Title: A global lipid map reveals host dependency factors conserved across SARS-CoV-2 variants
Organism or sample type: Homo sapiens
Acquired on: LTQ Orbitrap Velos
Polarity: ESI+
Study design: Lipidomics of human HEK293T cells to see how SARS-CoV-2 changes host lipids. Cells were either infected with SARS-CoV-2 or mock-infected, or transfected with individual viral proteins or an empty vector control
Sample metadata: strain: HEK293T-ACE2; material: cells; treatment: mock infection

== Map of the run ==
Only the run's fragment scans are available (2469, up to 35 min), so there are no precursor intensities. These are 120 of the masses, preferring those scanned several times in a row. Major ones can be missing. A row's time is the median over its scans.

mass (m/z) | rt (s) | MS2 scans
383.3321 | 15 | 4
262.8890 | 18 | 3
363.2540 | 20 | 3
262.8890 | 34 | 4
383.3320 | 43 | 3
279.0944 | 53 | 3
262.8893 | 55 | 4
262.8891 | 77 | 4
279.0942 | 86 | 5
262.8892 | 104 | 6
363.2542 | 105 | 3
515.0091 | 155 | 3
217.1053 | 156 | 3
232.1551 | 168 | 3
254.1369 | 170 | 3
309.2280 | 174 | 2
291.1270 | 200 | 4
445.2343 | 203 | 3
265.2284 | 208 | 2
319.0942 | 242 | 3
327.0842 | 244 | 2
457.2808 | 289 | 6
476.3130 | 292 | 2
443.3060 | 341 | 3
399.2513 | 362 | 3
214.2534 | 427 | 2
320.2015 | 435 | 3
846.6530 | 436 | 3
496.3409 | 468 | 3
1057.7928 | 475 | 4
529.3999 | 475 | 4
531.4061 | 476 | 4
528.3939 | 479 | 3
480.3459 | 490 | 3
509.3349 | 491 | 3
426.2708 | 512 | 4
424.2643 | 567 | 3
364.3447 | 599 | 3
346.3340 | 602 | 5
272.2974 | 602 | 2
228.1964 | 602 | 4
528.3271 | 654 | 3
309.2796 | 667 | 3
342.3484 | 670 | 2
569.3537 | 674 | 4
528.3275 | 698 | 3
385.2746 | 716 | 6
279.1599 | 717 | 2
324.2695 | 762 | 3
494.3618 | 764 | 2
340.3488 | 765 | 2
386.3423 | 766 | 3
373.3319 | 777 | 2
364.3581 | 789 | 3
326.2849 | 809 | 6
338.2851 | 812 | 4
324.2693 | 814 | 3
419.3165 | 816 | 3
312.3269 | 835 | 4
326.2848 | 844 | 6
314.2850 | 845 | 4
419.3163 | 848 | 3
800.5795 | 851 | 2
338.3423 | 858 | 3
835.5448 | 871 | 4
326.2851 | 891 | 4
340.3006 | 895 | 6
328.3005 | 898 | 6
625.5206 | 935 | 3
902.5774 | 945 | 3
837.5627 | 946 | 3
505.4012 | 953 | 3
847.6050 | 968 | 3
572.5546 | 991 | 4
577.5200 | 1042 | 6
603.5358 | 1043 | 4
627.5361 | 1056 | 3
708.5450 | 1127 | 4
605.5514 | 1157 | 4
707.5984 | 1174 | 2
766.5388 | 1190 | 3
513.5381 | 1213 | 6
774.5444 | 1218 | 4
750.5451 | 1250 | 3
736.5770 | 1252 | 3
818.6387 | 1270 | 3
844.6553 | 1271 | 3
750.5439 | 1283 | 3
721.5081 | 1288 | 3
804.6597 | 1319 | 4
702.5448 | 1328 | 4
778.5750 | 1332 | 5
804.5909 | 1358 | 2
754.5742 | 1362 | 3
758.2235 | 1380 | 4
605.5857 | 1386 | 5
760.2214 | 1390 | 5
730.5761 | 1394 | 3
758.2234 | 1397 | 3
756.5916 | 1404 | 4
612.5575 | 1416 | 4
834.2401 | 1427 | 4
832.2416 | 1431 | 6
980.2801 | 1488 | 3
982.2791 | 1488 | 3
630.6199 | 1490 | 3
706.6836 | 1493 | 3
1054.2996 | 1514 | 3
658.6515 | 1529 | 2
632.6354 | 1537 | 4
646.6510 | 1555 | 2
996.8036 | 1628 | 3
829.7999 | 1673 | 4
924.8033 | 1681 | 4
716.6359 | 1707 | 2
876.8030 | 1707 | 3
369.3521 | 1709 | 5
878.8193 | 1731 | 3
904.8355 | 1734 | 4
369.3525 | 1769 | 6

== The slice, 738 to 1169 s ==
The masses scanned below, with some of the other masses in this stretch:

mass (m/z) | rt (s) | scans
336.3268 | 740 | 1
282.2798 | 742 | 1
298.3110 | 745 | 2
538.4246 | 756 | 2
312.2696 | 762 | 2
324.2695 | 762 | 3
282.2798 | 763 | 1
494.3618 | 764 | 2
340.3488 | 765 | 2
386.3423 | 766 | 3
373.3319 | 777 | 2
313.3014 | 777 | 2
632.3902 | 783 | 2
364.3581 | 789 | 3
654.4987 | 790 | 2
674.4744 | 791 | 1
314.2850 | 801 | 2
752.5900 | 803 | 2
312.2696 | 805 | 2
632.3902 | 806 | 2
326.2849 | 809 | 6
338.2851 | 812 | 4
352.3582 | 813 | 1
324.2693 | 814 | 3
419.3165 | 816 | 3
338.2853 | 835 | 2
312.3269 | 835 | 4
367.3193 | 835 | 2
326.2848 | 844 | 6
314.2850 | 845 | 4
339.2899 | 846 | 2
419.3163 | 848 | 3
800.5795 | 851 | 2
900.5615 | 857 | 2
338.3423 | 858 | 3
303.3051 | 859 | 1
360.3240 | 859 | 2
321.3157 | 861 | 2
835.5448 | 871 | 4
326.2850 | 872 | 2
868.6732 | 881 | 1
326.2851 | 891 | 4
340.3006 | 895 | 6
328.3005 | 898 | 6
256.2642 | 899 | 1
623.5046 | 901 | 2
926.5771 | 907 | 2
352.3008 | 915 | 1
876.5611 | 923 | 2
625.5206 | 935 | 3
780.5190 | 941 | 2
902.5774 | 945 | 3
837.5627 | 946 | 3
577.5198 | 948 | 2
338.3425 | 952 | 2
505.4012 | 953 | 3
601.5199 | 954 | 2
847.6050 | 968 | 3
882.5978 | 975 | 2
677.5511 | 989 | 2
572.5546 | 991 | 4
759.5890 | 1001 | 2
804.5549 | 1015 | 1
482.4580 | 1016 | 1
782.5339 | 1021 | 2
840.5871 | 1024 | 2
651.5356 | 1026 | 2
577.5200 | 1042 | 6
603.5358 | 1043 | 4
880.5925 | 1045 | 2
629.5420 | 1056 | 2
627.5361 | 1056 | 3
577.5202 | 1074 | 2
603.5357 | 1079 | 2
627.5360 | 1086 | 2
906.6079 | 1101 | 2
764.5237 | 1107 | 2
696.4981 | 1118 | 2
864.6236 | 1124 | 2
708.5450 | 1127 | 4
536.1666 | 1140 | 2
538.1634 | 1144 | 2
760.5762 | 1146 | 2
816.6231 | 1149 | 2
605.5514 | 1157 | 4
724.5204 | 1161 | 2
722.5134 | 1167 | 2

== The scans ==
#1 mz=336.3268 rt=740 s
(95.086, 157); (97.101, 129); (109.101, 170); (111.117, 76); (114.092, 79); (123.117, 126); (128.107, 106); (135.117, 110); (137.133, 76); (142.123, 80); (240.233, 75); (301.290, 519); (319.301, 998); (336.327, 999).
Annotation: Tentatively the lipid FA 22:2 amide (C22H41NO, [M+H]+). (p = 0.63).
Assigned peaks: m/z 95.086 C7H11+; m/z 97.101 C7H13+; m/z 109.101 C8H13+; m/z 111.117 C8H15+; m/z 114.092 C6H12NO+; m/z 123.117 C9H15+; m/z 128.107 C7H14NO+; m/z 135.117 C10H15+; m/z 137.133 C10H17+; m/z 142.123 C8H16NO+; m/z 240.233 C15H30NO+ (C7H12 lost); m/z 301.290 C22H37+ (H2O + NH3 lost); m/z 319.301 C22H39O+ (NH3 lost); m/z 336.327 precursor

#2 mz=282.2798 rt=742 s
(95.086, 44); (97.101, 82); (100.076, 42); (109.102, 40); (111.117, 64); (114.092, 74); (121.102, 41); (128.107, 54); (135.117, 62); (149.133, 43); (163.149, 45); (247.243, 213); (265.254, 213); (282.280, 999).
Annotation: Lipid FA 18:1 amide (C18H35NO, [M+H]+), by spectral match.
Assigned peaks: m/z 95.086 C7H11+; m/z 97.101 C7H13+; m/z 100.076 C5H10NO+; m/z 109.102 C8H13+; m/z 111.117 C8H15+; m/z 114.092 C6H12NO+; m/z 121.102 C9H13+; m/z 128.107 C7H14NO+; m/z 135.117 C10H15+; m/z 149.133 C11H17+; m/z 247.243 C18H31+ (H2O + NH3 lost); m/z 265.254 C18H33O+ (NH3 lost); m/z 282.280 precursor

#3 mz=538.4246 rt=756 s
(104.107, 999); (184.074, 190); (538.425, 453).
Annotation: The ion is C28H61NO6P+. (p = 1.00).
Assigned peaks: m/z 104.107 C5H14NO+; m/z 184.074 C5H15NO4P+; m/z 538.425 precursor

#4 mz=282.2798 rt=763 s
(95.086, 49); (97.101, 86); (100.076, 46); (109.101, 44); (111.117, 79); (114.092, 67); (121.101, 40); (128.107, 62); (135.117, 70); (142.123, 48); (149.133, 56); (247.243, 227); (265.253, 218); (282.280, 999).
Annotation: Tentatively the lipid FA 18:1 amide (C18H35NO, [M+H]+). (p = 0.61).
Assigned peaks: m/z 95.086 C7H11+; m/z 97.101 C7H13+; m/z 100.076 C5H10NO+; m/z 109.101 C8H13+; m/z 111.117 C8H15+; m/z 114.092 C6H12NO+; m/z 121.101 C9H13+; m/z 128.107 C7H14NO+; m/z 135.117 C10H15+; m/z 142.123 C8H16NO+; m/z 149.133 C11H17+; m/z 247.243 C18H31+ (H2O + NH3 lost); m/z 265.253 C18H33O+ (NH3 lost); m/z 282.280 precursor

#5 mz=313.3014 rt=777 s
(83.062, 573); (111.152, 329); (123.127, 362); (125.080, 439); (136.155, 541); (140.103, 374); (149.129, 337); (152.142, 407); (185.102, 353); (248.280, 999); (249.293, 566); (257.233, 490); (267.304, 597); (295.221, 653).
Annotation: Unknown.

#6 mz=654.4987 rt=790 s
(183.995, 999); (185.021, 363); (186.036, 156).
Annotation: Ranked ion formulas (unconfirmed): C34H74NO6P2+, score 0.09.

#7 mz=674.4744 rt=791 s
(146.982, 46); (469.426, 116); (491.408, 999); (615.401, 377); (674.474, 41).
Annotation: Ion C34H70NNaO8P+, likely [M+Na]+ of C34H70NO8P; structure open. (p = 0.89). Likely class: Glycerophospholipids.
Assigned peaks: m/z 146.982 C2H5NaO4P+; m/z 469.426 C29H57O4+; m/z 491.408 C29H56NaO4+; m/z 615.401 C31H61NaO8P+ (C3H9N lost); m/z 674.474 precursor
Structure candidates for C34H70NO8P [M+Na]+, most likely first: CCCCCCCCCCCCCCCC(=O)OC(COCCCCCCCCCCO)COP(=O)([O-])OCC[N+](C)(C)C (in silico): 0.05; CCCCCCCCCCCCCCCC(=O)OCC(COP(=O)([O-])OCC[N+](C)(C)C)OCCOCCCCCCCC (in silico): 0.05; none of these: 0.90

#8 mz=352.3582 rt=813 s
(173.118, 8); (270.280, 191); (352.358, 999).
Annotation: The ion is C23H46NO+. A better scan would help confirm this. (p = 0.96).
Assigned peaks: m/z 270.280 C17H36NO+ (C6H10 lost); m/z 352.358 precursor
Structure candidates for C23H45NO [M+H]+, most likely first: N-cyclohexylheptadecanamide, CCCCCCCCCCCCCCCCC(=O)NC1CCCCC1: 0.11; none of these: 0.89

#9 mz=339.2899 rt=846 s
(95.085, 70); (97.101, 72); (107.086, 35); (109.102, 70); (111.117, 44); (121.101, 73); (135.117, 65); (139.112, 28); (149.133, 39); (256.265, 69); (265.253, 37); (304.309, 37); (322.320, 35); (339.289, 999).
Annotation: Ion C21H39O3+, likely [M+H-H2O]+ of C21H40O4; structure open. (p = 0.79).
Assigned peaks: m/z 95.085 C7H11+; m/z 97.101 C7H13+; m/z 107.086 C8H11+; m/z 109.102 C8H13+; m/z 111.117 C8H15+; m/z 121.101 C9H13+; m/z 135.117 C10H15+; m/z 139.112 C9H15O+; m/z 149.133 C11H17+; m/z 265.253 C18H33O+ (C3H6O2 lost); m/z 339.289 precursor

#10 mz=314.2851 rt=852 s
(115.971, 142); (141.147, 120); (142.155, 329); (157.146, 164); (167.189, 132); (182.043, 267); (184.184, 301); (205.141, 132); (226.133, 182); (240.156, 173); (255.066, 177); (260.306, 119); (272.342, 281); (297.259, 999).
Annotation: Best ion formula, uncertain: C22H36N+. Much of the strong signal is not assigned to this ion.

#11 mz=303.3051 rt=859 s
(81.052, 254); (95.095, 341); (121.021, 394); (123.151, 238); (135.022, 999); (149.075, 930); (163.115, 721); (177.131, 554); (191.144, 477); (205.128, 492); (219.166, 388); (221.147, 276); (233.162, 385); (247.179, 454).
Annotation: The ion is C22H39+. A better scan would help confirm this. Much of the strong signal is not assigned to this ion.

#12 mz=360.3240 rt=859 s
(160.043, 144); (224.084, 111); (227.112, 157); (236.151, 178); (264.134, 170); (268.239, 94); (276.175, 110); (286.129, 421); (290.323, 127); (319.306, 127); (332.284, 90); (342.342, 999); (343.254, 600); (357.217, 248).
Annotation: The ion is C22H43NNaO+. Another ion of the same compound would help confirm this. Much of the strong signal is not assigned to this ion.

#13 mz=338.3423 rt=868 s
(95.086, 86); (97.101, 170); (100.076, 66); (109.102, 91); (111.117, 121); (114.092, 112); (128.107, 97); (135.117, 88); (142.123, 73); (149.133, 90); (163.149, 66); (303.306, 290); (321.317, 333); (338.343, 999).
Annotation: C22H43NO, seen as [M+H]+: FA 22:1 amide. The chain is known only by its carbons and double bonds.
Assigned peaks: m/z 97.101 C7H13+; m/z 109.102 C8H13+; m/z 111.117 C8H15+; m/z 114.092 C6H12NO+; m/z 128.107 C7H14NO+; m/z 135.117 C10H15+; m/z 142.123 C8H16NO+; m/z 149.133 C11H17+; m/z 163.149 C12H19+; m/z 303.306 C22H39+ (H2O + NH3 lost); m/z 321.317 C22H41O+ (NH3 lost); m/z 338.343 precursor

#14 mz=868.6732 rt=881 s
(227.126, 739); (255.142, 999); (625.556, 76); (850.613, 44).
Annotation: The ion is C46H94NO13+. A better scan would help confirm this.

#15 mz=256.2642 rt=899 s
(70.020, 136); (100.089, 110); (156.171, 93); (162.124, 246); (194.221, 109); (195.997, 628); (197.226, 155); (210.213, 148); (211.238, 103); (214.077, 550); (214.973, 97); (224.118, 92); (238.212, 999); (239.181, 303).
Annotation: Best ion formula, uncertain: C16H34NO+. A better scan would help confirm this. Much of the strong signal is not assigned to this ion.

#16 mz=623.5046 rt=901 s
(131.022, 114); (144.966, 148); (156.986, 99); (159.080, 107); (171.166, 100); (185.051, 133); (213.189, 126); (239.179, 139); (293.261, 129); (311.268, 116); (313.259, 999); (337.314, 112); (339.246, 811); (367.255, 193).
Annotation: The ion is C41H67O4+. A better scan would help confirm this. Much of the strong signal is not assigned to this ion.

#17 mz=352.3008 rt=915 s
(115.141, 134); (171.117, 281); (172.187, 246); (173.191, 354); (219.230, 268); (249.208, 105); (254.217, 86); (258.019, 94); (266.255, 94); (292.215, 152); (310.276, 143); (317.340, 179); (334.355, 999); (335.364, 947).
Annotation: Low-mass fragments fit 173.191 C11H25O+, 171.117 C13H15+.

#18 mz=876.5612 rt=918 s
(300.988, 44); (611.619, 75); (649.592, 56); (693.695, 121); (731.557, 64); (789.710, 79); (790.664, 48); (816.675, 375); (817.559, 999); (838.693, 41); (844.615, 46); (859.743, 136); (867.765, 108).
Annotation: Tentatively the lipid PI 36:4 (C45H79O13P, [M+NH4]+). (p = 0.56).
Assigned peaks: m/z 817.559 C44H82O11P+ (CHNO2 lost)

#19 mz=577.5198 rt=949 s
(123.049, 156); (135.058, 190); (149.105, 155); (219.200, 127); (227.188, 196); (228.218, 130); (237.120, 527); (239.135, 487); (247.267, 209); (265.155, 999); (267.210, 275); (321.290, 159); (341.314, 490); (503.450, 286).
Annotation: The ion is C37H69O4+. A better scan would help confirm this. Much of the strong signal is not assigned to this ion.

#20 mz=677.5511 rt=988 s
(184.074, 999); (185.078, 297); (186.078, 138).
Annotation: Likely inorganic or metal-containing ion. A better scan would help confirm this. (p = 0.67)

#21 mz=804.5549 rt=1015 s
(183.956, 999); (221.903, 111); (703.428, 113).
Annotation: Best ion formula, uncertain: C46H79NO8P+. (p = 0.54)

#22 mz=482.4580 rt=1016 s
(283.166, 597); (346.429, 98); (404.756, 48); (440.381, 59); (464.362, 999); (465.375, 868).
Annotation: Best ion formula, uncertain: C30H60NO3+. Another ion of the same compound would help confirm this. Much of the strong signal is not assigned to this ion.

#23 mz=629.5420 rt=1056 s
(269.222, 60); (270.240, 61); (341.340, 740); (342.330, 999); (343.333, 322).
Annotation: Best ion formula, uncertain: C41H71O4+. What was isolated is the M+2 isotope of that ion.

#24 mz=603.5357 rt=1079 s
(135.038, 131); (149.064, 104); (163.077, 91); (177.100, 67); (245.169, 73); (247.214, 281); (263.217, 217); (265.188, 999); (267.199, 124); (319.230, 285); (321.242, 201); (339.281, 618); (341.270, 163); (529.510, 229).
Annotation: The ion is C39H71O4+. A better scan would help confirm this. Much of the strong signal is not assigned to this ion.

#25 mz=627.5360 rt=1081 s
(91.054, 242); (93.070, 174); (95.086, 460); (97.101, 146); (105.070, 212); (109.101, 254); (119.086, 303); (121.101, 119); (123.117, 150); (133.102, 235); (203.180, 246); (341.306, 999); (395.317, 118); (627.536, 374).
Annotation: Best ion formula, uncertain: C41H71O4+.
Assigned peaks: m/z 91.054 C7H7+; m/z 93.070 C7H9+; m/z 95.086 C7H11+; m/z 97.101 C7H13+; m/z 105.070 C8H9+; m/z 109.101 C8H13+; m/z 119.086 C9H11+; m/z 121.101 C9H13+; m/z 123.117 C9H15+; m/z 133.102 C10H13+; m/z 203.180 C15H23+; m/z 341.306 C21H41O3+; m/z 395.317 C24H43O4+; m/z 627.536 precursor

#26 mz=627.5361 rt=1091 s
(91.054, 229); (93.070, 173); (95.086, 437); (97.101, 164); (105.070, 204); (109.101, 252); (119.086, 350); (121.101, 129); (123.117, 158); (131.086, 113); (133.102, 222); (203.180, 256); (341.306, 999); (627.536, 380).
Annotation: Best ion formula, uncertain: C41H71O4+.
Assigned peaks: m/z 91.054 C7H7+; m/z 93.070 C7H9+; m/z 95.086 C7H11+; m/z 97.101 C7H13+; m/z 105.070 C8H9+; m/z 109.101 C8H13+; m/z 119.086 C9H11+; m/z 121.101 C9H13+; m/z 123.117 C9H15+; m/z 131.086 C10H11+; m/z 133.102 C10H13+; m/z 203.180 C15H23+; m/z 341.306 C21H41O3+; m/z 627.536 precursor

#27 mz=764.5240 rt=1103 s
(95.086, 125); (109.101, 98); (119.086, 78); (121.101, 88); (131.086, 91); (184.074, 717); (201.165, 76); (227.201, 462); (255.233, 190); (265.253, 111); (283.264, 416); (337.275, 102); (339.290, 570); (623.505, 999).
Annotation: The ion is C43H75NO8P+. A better scan would help confirm this. (p = 0.95).
Assigned peaks: m/z 95.086 C7H11+; m/z 109.101 C8H13+; m/z 119.086 C9H11+; m/z 121.101 C9H13+; m/z 131.086 C10H11+; m/z 184.074 C5H15NO4P+; m/z 201.165 C15H21+; m/z 227.201 C14H27O2+; m/z 255.233 C16H31O2+; m/z 265.253 C18H33O+; m/z 283.264 C18H35O2+; m/z 337.275 C21H37O3+; m/z 339.290 C21H39O3+; m/z 623.505 C41H67O4+

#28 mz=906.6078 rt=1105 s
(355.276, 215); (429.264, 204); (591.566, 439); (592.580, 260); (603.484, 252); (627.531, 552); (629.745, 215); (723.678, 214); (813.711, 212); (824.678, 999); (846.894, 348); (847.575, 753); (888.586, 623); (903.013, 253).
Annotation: Best ion formula, uncertain: C47H89NO13P+. A better scan would help confirm this.

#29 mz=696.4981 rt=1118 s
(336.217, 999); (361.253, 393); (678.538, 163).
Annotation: The ion is C39H71NO7P+. A better scan would help confirm this.

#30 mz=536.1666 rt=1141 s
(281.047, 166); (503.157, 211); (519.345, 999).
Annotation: Likely siloxane background ion. A better scan would help confirm this. (p = 0.93)

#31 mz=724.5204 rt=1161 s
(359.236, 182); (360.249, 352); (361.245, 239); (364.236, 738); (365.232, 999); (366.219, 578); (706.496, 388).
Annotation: Best ion formula, uncertain: C41H73NO7P+. What was isolated is the M+2 isotope of that ion.

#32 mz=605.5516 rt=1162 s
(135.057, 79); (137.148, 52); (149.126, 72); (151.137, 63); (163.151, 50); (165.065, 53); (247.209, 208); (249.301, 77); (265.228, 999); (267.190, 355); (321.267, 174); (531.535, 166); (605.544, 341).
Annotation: Best ion formula, uncertain: C39H73O4+. A better scan would help confirm this. Much of the strong signal is not assigned to this ion.

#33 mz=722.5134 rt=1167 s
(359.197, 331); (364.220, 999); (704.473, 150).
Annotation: The ion is C41H73NO7P+. A better scan would help confirm this. (p = 0.98)

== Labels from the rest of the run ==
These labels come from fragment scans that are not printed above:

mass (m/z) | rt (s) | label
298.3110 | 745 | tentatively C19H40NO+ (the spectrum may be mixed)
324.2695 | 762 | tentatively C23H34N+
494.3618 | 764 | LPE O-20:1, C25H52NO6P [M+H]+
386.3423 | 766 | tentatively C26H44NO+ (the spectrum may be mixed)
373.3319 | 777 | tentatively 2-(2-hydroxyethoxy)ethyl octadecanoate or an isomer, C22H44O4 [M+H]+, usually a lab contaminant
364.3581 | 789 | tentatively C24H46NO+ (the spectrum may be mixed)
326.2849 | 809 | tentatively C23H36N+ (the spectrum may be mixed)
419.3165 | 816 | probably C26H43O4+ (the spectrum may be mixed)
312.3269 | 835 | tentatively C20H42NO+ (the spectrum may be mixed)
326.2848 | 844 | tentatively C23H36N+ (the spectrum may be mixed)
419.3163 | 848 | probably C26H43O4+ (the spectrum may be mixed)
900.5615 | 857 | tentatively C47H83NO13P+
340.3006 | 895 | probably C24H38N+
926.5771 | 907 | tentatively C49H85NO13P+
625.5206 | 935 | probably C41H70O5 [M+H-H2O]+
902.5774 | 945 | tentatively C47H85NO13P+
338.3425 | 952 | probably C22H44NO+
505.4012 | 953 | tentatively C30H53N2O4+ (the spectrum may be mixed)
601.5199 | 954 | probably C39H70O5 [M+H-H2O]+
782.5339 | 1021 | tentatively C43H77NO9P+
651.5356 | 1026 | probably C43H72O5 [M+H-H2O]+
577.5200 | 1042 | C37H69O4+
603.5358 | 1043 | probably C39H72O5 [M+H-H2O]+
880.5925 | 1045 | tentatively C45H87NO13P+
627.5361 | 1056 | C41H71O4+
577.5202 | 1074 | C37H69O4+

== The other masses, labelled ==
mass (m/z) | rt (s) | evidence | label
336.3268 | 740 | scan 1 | tentatively FA 22:2 amide, C22H41NO [M+H]+, usually a lab contaminant
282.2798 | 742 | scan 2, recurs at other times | putatively FA 18:1 amide, C18H35NO [M+H]+, usually a lab contaminant (perhaps background, or a peak's tail)
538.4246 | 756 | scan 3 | C28H61NO6P+
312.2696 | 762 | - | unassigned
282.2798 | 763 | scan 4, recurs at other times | tentatively FA 18:1 amide, C18H35NO [M+H]+, usually a lab contaminant (perhaps background, or a peak's tail)
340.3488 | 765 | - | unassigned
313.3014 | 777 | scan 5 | unassigned
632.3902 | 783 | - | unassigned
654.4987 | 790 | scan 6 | unassigned
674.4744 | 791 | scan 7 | probably C34H70NO8P [M+Na]+
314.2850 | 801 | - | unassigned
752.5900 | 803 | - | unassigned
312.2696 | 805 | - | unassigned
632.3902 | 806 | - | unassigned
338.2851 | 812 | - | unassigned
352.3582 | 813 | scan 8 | probably C23H46NO+
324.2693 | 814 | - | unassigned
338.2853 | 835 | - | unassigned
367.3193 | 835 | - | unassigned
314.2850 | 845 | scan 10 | tentatively C22H36N+ (the spectrum may be mixed)
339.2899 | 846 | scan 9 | probably C21H40O4 [M+H-H2O]+
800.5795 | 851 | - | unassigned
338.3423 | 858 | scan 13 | putatively FA 22:1 amide, C22H43NO [M+H]+, usually a lab contaminant
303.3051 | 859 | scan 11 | probably C22H39+ (the spectrum may be mixed)
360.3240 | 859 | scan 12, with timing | probably [M+Na]+ of the molecule that gives 338.3423 (putatively FA 22:1 amide), usually a lab contaminant
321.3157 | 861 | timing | probably [M+H-NH3]+ of the molecule that gives 338.3423 (putatively FA 22:1 amide), usually a lab contaminant
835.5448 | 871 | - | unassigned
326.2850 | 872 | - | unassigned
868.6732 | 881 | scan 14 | probably C46H94NO13+
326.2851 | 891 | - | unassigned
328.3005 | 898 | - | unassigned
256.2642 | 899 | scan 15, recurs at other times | tentatively C16H34NO+ (the spectrum may be mixed) (perhaps background, or a peak's tail)
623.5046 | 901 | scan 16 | probably C41H67O4+ (the spectrum may be mixed)
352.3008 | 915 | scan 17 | unassigned
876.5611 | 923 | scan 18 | tentatively PI 36:4, C45H79O13P [M+NH4]+
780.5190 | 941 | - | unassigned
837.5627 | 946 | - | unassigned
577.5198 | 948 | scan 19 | probably C37H69O4+ (the spectrum may be mixed)
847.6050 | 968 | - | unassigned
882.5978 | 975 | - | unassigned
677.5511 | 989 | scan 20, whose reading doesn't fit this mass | unassigned
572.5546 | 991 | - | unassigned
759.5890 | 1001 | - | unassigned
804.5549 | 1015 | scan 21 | tentatively C46H79NO8P+
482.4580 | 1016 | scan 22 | tentatively C30H60NO3+ (the spectrum may be mixed)
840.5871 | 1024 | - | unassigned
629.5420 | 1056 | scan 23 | perhaps an isotope peak of C41H71O4+
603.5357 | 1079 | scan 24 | probably C39H71O4+ (the spectrum may be mixed)
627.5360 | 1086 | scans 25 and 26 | tentatively C41H71O4+
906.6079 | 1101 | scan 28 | tentatively C47H89NO13P+
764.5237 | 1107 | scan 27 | probably C43H75NO8P+
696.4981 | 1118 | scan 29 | probably C39H71NO7P+
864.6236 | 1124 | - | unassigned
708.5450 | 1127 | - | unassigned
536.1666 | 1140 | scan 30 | probably a siloxane background ion
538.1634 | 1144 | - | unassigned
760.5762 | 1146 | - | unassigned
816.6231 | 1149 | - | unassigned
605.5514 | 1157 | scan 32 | tentatively C39H73O4+ (the spectrum may be mixed)
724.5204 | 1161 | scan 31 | perhaps an isotope peak of C41H73NO7P+
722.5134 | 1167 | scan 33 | probably C41H73NO7P+

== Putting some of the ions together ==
- At 858 s, 3 masses probably come from one molecule, putatively FA 22:1 amide (C22H43NO), usually a lab contaminant: 338.3423 [M+H]+, 360.3240 [M+Na]+ and 321.3157 [M+H-NH3]+.